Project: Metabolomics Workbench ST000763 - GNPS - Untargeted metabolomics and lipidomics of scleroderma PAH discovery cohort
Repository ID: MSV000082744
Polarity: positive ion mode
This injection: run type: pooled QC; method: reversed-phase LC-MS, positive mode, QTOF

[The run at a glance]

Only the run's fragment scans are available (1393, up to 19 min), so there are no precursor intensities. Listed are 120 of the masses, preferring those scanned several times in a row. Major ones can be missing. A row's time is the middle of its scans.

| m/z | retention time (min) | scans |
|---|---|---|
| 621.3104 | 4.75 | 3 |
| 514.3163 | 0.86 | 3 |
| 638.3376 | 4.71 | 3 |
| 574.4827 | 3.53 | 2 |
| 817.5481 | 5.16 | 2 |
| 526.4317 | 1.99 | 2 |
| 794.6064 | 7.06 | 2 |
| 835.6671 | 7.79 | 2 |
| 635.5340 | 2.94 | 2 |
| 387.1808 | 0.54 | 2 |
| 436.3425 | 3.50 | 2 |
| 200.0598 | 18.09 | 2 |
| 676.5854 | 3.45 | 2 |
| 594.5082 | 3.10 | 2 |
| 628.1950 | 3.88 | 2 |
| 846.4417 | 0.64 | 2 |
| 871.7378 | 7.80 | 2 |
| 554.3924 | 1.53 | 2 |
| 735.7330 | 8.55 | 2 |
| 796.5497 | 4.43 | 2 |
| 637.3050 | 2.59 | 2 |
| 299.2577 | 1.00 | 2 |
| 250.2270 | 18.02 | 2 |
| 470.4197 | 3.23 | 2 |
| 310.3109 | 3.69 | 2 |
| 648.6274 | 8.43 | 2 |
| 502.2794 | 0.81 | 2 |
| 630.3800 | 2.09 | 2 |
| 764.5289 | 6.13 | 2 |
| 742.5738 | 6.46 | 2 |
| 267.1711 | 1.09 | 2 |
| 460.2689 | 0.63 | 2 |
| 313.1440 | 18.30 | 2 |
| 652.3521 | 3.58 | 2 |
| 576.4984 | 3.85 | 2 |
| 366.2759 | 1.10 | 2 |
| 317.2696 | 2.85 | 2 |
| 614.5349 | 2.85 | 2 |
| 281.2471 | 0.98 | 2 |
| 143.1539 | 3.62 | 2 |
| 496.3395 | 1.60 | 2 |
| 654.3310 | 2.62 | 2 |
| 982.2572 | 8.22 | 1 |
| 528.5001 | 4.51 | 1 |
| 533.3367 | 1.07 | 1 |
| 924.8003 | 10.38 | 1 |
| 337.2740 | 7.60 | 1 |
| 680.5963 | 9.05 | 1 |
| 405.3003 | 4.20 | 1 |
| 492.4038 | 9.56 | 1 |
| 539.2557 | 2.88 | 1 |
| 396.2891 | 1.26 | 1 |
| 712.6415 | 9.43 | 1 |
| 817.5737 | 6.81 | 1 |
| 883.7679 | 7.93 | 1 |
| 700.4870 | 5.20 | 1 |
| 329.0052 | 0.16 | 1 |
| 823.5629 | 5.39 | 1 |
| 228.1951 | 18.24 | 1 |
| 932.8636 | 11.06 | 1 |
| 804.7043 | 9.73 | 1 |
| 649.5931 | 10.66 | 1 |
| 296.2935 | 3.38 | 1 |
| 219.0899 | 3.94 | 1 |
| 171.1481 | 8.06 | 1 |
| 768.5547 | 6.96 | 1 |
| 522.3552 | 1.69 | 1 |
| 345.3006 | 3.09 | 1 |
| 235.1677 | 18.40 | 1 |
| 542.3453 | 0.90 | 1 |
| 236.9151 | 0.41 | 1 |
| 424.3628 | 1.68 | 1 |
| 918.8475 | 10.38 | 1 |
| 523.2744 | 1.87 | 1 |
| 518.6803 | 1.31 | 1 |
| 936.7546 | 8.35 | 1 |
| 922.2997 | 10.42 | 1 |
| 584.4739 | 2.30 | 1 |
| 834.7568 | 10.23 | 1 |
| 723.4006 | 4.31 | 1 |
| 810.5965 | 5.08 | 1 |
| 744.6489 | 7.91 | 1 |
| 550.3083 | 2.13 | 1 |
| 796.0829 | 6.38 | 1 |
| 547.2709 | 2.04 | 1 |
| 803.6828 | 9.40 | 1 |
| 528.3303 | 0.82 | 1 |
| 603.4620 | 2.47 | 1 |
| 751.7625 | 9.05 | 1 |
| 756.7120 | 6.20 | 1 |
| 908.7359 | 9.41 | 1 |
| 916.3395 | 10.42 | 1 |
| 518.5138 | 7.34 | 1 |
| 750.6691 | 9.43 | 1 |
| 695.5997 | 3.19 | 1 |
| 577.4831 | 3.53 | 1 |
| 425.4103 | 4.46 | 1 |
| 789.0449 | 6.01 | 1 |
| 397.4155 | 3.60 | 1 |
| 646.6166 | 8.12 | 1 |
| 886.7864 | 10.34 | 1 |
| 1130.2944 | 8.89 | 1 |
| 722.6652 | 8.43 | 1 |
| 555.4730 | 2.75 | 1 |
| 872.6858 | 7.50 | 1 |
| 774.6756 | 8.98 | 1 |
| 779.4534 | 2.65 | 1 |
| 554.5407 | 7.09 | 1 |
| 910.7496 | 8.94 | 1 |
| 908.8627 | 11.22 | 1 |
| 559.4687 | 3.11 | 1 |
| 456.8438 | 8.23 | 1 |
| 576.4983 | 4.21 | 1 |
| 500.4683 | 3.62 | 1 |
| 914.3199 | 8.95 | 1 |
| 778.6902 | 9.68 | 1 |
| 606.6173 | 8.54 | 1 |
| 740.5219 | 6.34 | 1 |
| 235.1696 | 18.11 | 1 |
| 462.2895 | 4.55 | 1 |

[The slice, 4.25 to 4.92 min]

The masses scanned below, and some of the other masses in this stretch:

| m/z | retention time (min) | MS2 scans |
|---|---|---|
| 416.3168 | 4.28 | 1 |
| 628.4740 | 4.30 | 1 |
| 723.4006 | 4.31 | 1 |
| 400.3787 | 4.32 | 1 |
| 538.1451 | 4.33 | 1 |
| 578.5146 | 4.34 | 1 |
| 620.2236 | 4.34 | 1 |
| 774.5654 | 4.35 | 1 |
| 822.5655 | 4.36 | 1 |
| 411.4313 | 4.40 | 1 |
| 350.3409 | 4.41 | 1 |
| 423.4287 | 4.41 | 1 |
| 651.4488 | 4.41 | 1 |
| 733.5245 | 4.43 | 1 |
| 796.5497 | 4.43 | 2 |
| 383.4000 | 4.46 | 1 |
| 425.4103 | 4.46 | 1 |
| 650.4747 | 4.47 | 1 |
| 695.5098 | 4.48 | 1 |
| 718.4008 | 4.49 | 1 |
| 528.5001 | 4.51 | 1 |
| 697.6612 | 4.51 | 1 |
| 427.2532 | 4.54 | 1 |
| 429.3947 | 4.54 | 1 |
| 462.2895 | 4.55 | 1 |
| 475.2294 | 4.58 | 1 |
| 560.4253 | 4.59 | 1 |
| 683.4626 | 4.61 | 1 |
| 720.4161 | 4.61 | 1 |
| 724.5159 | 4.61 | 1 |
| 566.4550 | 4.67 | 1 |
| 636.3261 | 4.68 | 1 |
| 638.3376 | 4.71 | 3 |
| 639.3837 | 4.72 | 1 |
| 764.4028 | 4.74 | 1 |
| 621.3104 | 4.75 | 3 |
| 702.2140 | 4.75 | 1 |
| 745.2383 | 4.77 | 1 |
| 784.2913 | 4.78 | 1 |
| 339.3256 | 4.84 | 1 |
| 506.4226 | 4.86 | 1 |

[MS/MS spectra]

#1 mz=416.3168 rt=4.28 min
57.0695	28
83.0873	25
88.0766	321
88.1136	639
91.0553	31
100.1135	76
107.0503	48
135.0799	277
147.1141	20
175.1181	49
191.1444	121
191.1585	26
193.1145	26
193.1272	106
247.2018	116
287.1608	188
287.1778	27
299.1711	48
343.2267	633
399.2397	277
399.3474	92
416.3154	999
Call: Composition C26H42NO3+; not identified further. This scan alone may not settle the call.

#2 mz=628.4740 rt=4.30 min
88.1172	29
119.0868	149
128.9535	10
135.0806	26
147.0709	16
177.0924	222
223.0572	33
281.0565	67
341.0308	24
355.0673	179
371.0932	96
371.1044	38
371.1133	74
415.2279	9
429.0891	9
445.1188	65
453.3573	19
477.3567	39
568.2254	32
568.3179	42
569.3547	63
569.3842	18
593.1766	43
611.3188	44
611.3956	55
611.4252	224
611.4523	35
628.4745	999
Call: Mass differences fit NH3 to 611.4523. Small ions: 119.0868 C9H11+.

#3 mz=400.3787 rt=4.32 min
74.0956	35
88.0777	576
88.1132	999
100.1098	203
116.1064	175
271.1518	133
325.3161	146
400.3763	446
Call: Ion C24H50NO3+, likely [M+H]+ of C24H49NO3; structure open.

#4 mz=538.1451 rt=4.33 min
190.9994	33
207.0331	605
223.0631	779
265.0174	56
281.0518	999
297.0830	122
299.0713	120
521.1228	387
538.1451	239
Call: Reads as siloxane background ion. Estimated probability 0.95.

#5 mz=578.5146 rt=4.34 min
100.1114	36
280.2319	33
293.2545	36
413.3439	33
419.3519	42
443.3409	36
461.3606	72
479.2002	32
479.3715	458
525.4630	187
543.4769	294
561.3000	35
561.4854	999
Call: Best ion formula, uncertain: C36H68NO4+. This scan alone may not settle the call.

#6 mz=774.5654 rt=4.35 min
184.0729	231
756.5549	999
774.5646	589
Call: Likely the lipid PC 34:2;O (C42H80NO9P, [M+H]+). Estimated probability 0.75.
Fragment ions: 774.5646 = C42H81NO9P+ (precursor); 756.5549 = C42H79NO8P+ (H2O lost)

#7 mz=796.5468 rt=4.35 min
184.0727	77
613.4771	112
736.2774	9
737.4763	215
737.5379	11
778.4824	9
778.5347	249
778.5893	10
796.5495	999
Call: Tentatively the lipid PC 34:2;O (C42H80NO9P, [M+Na]+). This ion alone may not settle the call. Estimated probability 0.70.
Fragment ions: 796.5495 = C42H80NNaO9P+ (precursor); 778.5347 = C42H78NNaO8P+ (H2O lost); 737.4763 = C39H71NaO9P+ (C3H9N lost)

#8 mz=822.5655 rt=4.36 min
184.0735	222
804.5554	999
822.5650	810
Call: Likely the lipid PC 38:6;O (C46H80NO9P, [M+H]+). Estimated probability 0.82.
Fragment ions: 822.5650 = C46H81NO9P+ (precursor); 804.5554 = C46H79NO8P+ (H2O lost); 184.0735 = C5H15NO4P+

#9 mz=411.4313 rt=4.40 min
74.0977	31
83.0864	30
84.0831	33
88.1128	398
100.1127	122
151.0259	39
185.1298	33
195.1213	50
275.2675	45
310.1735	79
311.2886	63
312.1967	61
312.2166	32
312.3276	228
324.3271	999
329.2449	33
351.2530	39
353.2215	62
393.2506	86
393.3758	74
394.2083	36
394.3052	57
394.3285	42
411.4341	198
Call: Best ion formula, uncertain: C26H55N2O+. Estimated probability 0.79.
Chance of each structure for C26H55N2O [M]+: diethyl-methyl-[3-(octadecanoylamino)propyl]azanium, CCCCCCCCCCCCCCCCCC(=O)NCCC[N+](C)(CC)CC, p=15%; dimethyl-[3-(octadecanoylamino)propyl]-propan-2-ylazanium, CCCCCCCCCCCCCCCCCC(=O)NCCC[N+](C)(C)C(C)C, p=3%; none of these, p=82%
Fragment ions: 411.4341 = C26H55N2O+ (precursor); 324.3271 = C21H42NO+ (C5H13N lost); 312.3276 = C20H42NO+ (C6H13N lost); 100.1127 = C6H14N+; 88.1128 = C5H14N+

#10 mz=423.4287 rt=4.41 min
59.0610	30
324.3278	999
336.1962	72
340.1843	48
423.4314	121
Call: Best ion formula, uncertain: C27H55N2O+. This scan alone may not settle the call. Estimated probability 0.77.
Chance of each structure for C27H54N2O [M+H]+: 1-(2,2,4,4,6-pentamethyl-1,3-diazinan-1-yl)octadecan-1-one, CCCCCCCCCCCCCCCCCC(=O)N1C(C)CC(C)(C)NC1(C)C, p=15%; none of these, p=85%
Fragment ions: 423.4314 = C27H55N2O+ (precursor); 324.3278 = C21H42NO+ (C6H13N lost)

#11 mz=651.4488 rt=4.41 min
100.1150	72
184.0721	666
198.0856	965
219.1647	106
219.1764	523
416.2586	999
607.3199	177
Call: Tentatively the lipid SM 31:6;O2 (C36H63N2O6P, [M+H]+).

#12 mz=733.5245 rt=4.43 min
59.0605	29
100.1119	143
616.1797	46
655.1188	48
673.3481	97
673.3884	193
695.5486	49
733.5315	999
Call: Small ions: 100.1119 C6H14N+, 59.0605 C2H7N2+.

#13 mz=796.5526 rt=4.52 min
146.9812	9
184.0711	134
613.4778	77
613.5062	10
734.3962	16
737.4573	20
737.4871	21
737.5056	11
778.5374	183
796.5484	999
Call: Best ion formula, uncertain: C44H79NO9P+. Estimated probability 0.58.
Fragment ions: 796.5484 = C44H79NO9P+ (precursor); 778.5374 = C44H77NO8P+ (H2O lost); 613.4778 = C39H66O3P+

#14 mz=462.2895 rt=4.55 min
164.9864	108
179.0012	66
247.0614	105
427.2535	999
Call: Mass differences fit H2O + NH3 to 427.2535. Candidate ion formulas, none certain: C23H44NO6S+ 0.10.

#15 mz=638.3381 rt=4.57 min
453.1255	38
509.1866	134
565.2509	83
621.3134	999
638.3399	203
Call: Best ion formula, uncertain: C33H54NO7P2+. Estimated probability 0.59.
Chance of each structure for C33H50O7P2 [M+NH4]+: CC(C)(C)c1ccc(OP2OCC3(CO2)COP(=O)(Oc2ccc(C(C)(C)C)cc2C(C)(C)C)OC3)c(C(C)(C)C)c1, p=39%; none of these, p=61%
Fragment ions: 638.3399 = C33H54NO7P2+ (precursor); 621.3134 = C33H51O7P2+ (NH3 lost); 565.2509 = C29H43O7P2+ (C4H11N lost); 509.1866 = C25H35O7P2+

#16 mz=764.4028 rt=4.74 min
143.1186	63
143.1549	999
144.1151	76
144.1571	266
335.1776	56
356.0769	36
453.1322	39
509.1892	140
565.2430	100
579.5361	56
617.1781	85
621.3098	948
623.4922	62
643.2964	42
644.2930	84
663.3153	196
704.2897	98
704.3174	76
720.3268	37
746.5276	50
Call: Small ions: 143.1549 C8H19N2+, 143.1186 C7H15N2O+.

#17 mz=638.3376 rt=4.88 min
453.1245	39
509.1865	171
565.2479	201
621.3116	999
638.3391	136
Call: Best ion formula, uncertain: C33H54NO7P2+. Estimated probability 0.59.
Chance of each structure for C33H50O7P2 [M+NH4]+: CC(C)(C)c1ccc(OP2OCC3(CO2)COP(=O)(Oc2ccc(C(C)(C)C)cc2C(C)(C)C)OC3)c(C(C)(C)C)c1, p=39%; none of these, p=61%
Fragment ions: 638.3391 = C33H54NO7P2+ (precursor); 621.3116 = C33H51O7P2+ (NH3 lost); 565.2479 = C29H43O7P2+ (C4H11N lost); 509.1865 = C25H35O7P2+

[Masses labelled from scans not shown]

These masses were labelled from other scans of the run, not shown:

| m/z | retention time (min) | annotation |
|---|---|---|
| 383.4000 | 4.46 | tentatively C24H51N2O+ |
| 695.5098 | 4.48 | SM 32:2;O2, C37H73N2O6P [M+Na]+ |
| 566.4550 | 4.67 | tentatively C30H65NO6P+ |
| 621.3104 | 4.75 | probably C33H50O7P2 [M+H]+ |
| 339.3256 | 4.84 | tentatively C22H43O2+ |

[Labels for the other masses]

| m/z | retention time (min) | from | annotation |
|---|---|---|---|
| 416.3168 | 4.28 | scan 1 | probably C26H42NO3+ |
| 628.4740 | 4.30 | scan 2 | no label |
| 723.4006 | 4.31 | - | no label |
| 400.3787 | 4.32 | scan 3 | probably C24H49NO3 [M+H]+ |
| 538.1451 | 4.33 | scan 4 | probably a siloxane background ion |
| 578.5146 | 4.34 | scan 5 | tentatively C36H68NO4+ |
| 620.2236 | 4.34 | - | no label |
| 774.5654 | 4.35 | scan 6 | likely PC 34:2;O, C42H80NO9P [M+H]+ |
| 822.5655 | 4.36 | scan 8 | likely PC 38:6;O, C46H80NO9P [M+H]+ |
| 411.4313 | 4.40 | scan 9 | tentatively C26H55N2O+ |
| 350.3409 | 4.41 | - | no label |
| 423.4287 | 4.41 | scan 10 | tentatively C27H55N2O+ |
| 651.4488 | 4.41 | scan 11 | tentatively SM 31:6;O2, C36H63N2O6P [M+H]+ |
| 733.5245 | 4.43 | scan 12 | no label |
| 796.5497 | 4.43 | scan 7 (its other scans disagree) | tentatively PC 34:2;O, C42H80NO9P [M+Na]+ |
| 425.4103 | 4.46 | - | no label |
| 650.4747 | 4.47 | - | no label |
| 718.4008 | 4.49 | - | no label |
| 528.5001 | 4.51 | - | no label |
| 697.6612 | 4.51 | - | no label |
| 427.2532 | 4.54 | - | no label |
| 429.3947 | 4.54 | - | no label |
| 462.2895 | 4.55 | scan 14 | no label |
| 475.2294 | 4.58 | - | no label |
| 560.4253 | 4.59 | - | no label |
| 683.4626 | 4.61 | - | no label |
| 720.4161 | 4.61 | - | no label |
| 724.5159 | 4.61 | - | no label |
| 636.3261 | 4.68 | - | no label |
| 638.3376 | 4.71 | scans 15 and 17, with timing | probably [M+NH4]+ of the molecule that gives 621.3104 (C33H50O7P2) |
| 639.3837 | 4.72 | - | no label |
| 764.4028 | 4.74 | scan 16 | no label |
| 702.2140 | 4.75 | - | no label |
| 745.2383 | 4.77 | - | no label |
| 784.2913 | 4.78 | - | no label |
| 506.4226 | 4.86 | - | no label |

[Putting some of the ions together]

- At 4.75 min, 2 masses probably come from one molecule, C33H50O7P2: 621.3104 [M+H]+ and 638.3376 [M+NH4]+.